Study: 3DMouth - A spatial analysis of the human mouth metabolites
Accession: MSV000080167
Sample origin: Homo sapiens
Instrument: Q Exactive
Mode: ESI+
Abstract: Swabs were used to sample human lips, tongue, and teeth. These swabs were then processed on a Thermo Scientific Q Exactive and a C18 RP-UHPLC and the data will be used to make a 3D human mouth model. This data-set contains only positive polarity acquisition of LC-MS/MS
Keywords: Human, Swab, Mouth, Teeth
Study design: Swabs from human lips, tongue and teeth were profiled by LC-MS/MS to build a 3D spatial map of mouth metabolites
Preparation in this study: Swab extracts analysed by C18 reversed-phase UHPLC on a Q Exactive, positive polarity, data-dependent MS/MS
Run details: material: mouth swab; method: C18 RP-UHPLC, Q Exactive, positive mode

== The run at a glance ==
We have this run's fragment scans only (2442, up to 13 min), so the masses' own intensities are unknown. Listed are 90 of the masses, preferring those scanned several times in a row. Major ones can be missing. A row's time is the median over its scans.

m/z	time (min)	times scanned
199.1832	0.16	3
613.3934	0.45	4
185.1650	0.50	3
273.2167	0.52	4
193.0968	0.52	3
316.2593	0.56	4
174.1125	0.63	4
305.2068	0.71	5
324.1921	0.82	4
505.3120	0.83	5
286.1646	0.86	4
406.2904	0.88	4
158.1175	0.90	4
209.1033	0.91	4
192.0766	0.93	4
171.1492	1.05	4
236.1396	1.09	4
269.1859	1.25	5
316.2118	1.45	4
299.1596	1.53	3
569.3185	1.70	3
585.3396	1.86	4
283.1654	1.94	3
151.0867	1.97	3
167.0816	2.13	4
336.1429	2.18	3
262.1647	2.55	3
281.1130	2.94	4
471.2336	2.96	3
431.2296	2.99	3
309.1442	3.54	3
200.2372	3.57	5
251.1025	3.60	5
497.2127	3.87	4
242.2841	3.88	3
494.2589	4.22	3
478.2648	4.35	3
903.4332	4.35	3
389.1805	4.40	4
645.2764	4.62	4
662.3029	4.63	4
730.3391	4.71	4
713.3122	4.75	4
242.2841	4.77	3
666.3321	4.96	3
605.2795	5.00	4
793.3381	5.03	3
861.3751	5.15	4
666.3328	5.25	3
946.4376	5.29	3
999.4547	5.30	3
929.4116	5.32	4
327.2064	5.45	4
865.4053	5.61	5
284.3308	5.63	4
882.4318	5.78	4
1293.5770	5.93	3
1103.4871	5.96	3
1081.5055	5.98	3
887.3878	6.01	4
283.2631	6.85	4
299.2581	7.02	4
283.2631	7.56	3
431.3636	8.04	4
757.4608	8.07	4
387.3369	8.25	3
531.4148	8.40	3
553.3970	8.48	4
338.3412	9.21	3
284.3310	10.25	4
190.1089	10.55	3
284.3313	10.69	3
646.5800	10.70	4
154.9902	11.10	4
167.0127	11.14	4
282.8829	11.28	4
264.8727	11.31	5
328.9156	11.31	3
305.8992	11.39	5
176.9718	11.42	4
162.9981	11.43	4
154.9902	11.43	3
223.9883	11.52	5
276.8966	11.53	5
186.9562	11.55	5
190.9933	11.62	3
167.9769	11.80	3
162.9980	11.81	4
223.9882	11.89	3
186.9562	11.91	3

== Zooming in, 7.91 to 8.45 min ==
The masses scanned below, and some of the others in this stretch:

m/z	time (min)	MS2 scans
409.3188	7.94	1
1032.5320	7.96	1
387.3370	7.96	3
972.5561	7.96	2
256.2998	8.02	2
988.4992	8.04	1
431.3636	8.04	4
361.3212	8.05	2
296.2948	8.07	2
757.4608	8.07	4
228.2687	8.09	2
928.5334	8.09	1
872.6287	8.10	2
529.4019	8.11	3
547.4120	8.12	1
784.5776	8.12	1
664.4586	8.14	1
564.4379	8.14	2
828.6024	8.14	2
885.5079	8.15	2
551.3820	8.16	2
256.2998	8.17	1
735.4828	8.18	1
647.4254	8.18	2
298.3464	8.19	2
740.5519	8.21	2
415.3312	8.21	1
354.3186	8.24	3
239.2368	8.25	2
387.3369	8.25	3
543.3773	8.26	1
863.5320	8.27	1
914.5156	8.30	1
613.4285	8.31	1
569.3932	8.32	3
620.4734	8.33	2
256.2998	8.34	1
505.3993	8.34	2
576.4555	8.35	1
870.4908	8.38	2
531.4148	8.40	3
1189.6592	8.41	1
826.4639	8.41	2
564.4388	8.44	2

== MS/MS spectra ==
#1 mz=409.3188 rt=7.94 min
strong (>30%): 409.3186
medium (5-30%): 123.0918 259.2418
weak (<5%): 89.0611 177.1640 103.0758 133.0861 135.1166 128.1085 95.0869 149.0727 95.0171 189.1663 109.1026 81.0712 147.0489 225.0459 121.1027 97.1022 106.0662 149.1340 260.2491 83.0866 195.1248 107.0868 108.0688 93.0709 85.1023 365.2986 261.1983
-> Likely formula C25H42N2O ([M+Na]+, ion C25H42N2NaO+). Class: Benzene and substituted derivatives. This ion alone may not settle the call.
Peak formulas, by exact mass: 83.0866 C6H11+; 97.1022 C7H13+; 106.0662 C7H8N+; 123.0918 C7H11N2+; 135.1166 C10H15+; 177.1640 C13H21+; 409.3186 precursor

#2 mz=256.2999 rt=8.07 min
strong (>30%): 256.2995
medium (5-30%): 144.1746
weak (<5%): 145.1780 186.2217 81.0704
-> Composition C17H38N+; not identified further. Class: Organonitrogen compounds.
Peak formulas, by exact mass: 144.1746 C9H22N+; 186.2217 C12H28N+; 256.2995 precursor

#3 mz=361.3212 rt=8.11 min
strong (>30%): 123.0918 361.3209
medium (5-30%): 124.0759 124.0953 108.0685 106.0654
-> Composition C23H41N2O+; not identified further. Class: Benzene and substituted derivatives.
Peak formulas, by exact mass: 106.0654 C7H8N+; 123.0918 C7H11N2+; 124.0759 C7H10NO+; 361.3209 precursor

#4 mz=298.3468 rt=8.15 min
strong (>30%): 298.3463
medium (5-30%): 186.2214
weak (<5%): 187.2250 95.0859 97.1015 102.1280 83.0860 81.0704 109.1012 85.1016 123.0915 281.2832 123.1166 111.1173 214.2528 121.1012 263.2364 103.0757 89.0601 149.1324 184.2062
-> Composition C20H44N+; not identified further. Class: Organonitrogen compounds.
Peak formulas, by exact mass: 83.0860 C6H11+; 85.1016 C6H13+; 97.1015 C7H13+; 102.1280 C6H16N+; 186.2214 C12H28N+; 298.3463 precursor

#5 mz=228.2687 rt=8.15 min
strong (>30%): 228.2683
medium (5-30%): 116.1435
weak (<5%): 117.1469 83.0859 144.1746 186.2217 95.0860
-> Composition C15H34N+; not identified further. Class: Organonitrogen compounds.
Peak formulas, by exact mass: 83.0859 C6H11+; 116.1435 C7H18N+; 228.2683 precursor

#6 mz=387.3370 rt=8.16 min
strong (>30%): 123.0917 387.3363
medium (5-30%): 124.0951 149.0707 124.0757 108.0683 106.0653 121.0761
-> Composition C25H43N2O+; not identified further. Class: Benzene and substituted derivatives.
Peak formulas, by exact mass: 106.0653 C7H8N+; 121.0761 C7H9N2+; 123.0917 C7H11N2+; 124.0757 C7H10NO+; 149.0707 C8H9N2O+; 387.3363 precursor

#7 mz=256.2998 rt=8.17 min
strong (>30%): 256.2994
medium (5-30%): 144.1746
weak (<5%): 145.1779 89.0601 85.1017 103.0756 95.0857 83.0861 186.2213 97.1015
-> Composition C17H38N+; not identified further. Class: Organonitrogen compounds.
Peak formulas, by exact mass: 83.0861 C6H11+; 85.1017 C6H13+; 144.1746 C9H22N+; 186.2213 C12H28N+; 256.2994 precursor

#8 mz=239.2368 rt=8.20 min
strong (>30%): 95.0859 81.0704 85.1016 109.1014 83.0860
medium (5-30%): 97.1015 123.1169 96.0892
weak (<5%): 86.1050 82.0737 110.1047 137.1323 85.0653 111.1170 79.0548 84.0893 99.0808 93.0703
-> Composition C16H31O+; not identified further. Class: Fatty Acyls.
Peak formulas, by exact mass: 81.0704 C6H9+; 83.0860 C6H11+; 85.1016 C6H13+; 95.0859 C7H11+; 97.1015 C7H13+; 109.1014 C8H13+; 123.1169 C9H15+

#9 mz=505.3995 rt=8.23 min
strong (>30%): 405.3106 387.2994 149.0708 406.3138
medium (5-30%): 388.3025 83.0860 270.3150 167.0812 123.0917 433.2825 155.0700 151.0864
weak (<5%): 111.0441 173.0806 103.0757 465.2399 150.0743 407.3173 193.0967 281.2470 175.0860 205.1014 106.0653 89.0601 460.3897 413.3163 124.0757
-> Level 4: C30H52N2O4 | [M+H]+.
Peak formulas, by exact mass: 83.0860 C6H11+; 103.0757 C5H11O2+; 111.0441 C6H7O2+; 123.0917 C7H11N2+; 149.0708 C8H9N2O+; 151.0864 C8H11N2O+; 167.0812 C8H11N2O2+; 173.0806 C8H13O4+; 270.3150 C18H40N+; 387.2994 C24H39N2O2+; 405.3106 C24H41N2O3+

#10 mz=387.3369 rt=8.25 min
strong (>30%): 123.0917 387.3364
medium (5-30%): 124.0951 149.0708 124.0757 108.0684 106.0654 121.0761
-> Composition C25H43N2O+; not identified further. Class: Benzene and substituted derivatives.
Peak formulas, by exact mass: 106.0654 C7H8N+; 121.0761 C7H9N2+; 123.0917 C7H11N2+; 124.0757 C7H10NO+; 149.0708 C8H9N2O+; 387.3364 precursor

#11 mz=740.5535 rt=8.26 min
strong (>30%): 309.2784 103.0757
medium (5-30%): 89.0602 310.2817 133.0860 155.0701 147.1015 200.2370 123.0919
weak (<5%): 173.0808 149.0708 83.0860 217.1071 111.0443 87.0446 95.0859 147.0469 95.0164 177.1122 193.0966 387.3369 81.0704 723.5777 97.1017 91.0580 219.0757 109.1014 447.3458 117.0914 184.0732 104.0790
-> Likely formula C38H74O12 ([M+NH4]+, ion C38H78NO12+).
Peak formulas, by exact mass: 83.0860 C6H11+; 89.0602 C4H9O2+; 103.0757 C5H11O2+; 111.0443 C6H7O2+; 133.0860 C6H13O3+; 147.1015 C7H15O3+; 173.0808 C8H13O4+; 200.2370 C13H30N+; 217.1071 C10H17O5+; 309.2784 C20H37O2+

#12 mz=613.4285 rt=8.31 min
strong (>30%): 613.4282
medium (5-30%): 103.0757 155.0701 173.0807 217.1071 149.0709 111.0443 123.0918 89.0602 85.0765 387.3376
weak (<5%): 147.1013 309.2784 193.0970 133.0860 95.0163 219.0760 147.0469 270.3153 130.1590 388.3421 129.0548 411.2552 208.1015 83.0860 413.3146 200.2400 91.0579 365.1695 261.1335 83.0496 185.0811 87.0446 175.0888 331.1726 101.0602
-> Likely formula C32H62O9 ([M+Na]+, ion C32H62NaO9+). This ion alone may not settle the call.
Peak formulas, by exact mass: 83.0496 C5H7O+; 83.0860 C6H11+; 87.0446 C4H7O2+; 101.0602 C5H9O2+; 103.0757 C5H11O2+; 111.0443 C6H7O2+; 129.0548 C6H9O3+; 147.1013 C7H15O3+; 173.0807 C8H13O4+; 185.0811 C9H13O4+; 217.1071 C10H17O5+; 261.1335 C12H21O6+; 331.1726 C14H28NaO7+; 613.4282 precursor

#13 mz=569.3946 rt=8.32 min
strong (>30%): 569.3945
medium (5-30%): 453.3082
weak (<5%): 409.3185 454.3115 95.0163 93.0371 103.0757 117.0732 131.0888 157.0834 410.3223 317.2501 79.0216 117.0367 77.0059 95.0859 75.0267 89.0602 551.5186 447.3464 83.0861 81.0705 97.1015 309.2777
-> Best ion formula, uncertain: C32H54N2NaO5+. This ion alone may not settle the call.
Peak formulas, by exact mass: 81.0705 C6H9+; 83.0861 C6H11+; 95.0859 C7H11+; 97.1015 C7H13+; 103.0757 C5H11O2+; 157.0834 C6H14NaO3+; 317.2501 C21H33O2+; 409.3185 C25H42N2NaO+; 453.3082 C26H42N2NaO3+; 569.3945 precursor

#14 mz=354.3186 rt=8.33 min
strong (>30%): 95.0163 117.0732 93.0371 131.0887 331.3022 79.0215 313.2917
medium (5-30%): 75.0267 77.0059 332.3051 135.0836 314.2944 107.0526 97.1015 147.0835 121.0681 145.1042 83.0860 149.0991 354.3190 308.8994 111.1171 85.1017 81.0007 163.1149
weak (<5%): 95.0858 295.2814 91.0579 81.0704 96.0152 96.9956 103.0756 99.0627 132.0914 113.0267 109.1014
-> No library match. Formula: undetermined. Fragments with one fitting formula: 111.1171 C8H15+, 97.1015 C7H13+, 85.1017 C6H13+, 83.0860 C6H11+.

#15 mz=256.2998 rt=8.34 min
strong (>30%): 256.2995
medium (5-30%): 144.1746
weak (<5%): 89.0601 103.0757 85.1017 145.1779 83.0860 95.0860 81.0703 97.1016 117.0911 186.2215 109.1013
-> Composition C17H38N+; not identified further. Class: Organonitrogen compounds.
Peak formulas, by exact mass: 83.0860 C6H11+; 85.1017 C6H13+; 97.1016 C7H13+; 144.1746 C9H22N+; 186.2215 C12H28N+; 256.2995 precursor

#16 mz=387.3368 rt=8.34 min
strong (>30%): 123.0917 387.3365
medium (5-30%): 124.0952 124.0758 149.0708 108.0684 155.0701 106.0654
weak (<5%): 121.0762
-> Composition C25H43N2O+; not identified further. Class: Benzene and substituted derivatives.
Peak formulas, by exact mass: 106.0654 C7H8N+; 121.0762 C7H9N2+; 123.0917 C7H11N2+; 124.0758 C7H10NO+; 149.0708 C8H9N2O+; 387.3365 precursor

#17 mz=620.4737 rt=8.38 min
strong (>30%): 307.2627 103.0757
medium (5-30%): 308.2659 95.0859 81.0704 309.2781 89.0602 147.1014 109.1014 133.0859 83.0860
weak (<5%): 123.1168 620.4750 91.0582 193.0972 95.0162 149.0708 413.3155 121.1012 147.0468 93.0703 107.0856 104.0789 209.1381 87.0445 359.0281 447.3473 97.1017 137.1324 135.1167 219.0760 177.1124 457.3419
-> Likely formula C33H62O9 ([M+NH4]+, ion C33H66NO9+).
Peak formulas, by exact mass: 81.0704 C6H9+; 83.0860 C6H11+; 95.0859 C7H11+; 103.0757 C5H11O2+; 109.1014 C8H13+; 121.1012 C9H13+; 123.1168 C9H15+; 147.1014 C7H15O3+; 307.2627 C20H35O2+; 309.2781 C20H37O2+; 620.4750 precursor
Possible structures for C33H62O9 [M+NH4]+ (probability): CCCCCC=CCC=CCCCCCCCC(=O)OCCOCCOCCOCCOCCOCCOCCOC (in silico) 13%; other 87%

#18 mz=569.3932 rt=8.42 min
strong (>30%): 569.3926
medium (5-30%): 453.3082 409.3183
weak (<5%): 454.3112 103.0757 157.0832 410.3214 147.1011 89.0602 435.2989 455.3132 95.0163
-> Best ion formula, uncertain: C32H54N2NaO5+. This ion alone may not settle the call.
Peak formulas, by exact mass: 103.0757 C5H11O2+; 147.1011 C7H15O3+; 157.0832 C6H14NaO3+; 409.3183 C25H42N2NaO+; 435.2989 C26H40N2NaO2+; 453.3082 C26H42N2NaO3+; 569.3926 precursor

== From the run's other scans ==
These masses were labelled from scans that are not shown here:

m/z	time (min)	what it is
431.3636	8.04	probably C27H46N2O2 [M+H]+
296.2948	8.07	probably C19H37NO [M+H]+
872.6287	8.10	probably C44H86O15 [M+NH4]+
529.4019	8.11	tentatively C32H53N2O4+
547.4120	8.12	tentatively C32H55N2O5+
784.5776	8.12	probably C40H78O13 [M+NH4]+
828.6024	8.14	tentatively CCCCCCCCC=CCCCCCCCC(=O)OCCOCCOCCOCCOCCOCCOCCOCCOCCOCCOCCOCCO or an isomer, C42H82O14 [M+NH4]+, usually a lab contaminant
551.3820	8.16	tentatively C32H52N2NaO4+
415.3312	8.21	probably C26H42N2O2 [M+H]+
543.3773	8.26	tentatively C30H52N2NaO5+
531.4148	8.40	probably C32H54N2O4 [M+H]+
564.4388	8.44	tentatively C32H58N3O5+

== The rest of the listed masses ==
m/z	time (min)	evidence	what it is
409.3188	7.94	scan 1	probably C25H42N2O [M+Na]+
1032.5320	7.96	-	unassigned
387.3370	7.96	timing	probably [M+H]+ of the molecule that gives 409.3188 (C25H42N2O)
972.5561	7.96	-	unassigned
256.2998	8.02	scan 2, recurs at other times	C17H38N+ (perhaps background, or a peak's tail)
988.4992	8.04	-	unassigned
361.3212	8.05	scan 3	C23H41N2O+
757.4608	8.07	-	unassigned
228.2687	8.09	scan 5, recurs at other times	C15H34N+ (perhaps background, or a peak's tail)
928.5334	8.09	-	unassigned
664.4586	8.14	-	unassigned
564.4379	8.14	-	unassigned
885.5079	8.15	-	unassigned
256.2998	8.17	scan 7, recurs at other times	C17H38N+ (perhaps background, or a peak's tail)
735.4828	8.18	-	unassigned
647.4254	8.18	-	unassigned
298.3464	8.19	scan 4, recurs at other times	C20H44N+ (perhaps background, or a peak's tail)
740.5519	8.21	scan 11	probably C38H74O12 [M+NH4]+
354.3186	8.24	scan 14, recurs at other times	unassigned (perhaps background, or a peak's tail)
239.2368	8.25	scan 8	C16H31O+
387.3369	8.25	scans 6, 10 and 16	C25H43N2O+
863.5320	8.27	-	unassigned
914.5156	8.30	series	likely a PEG-type polymer or detergent, one of a series 44.026 Da apart in neutral mass
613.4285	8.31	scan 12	probably C32H62O9 [M+Na]+
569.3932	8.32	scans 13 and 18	tentatively C32H54N2NaO5+
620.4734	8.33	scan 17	probably C33H62O9 [M+NH4]+
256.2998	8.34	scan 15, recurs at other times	C17H38N+ (perhaps background, or a peak's tail)
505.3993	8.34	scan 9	probably C30H52N2O4 [M+H]+
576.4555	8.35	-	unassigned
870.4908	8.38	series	likely a PEG-type polymer or detergent, one of a series 44.026 Da apart in neutral mass
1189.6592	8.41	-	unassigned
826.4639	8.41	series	likely a PEG-type polymer or detergent, one of a series 44.026 Da apart in neutral mass

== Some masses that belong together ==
- At 7.94 min, 2 masses probably come from one molecule, C25H42N2O: 409.3188 [M+Na]+ and 387.3370 [M+H]+.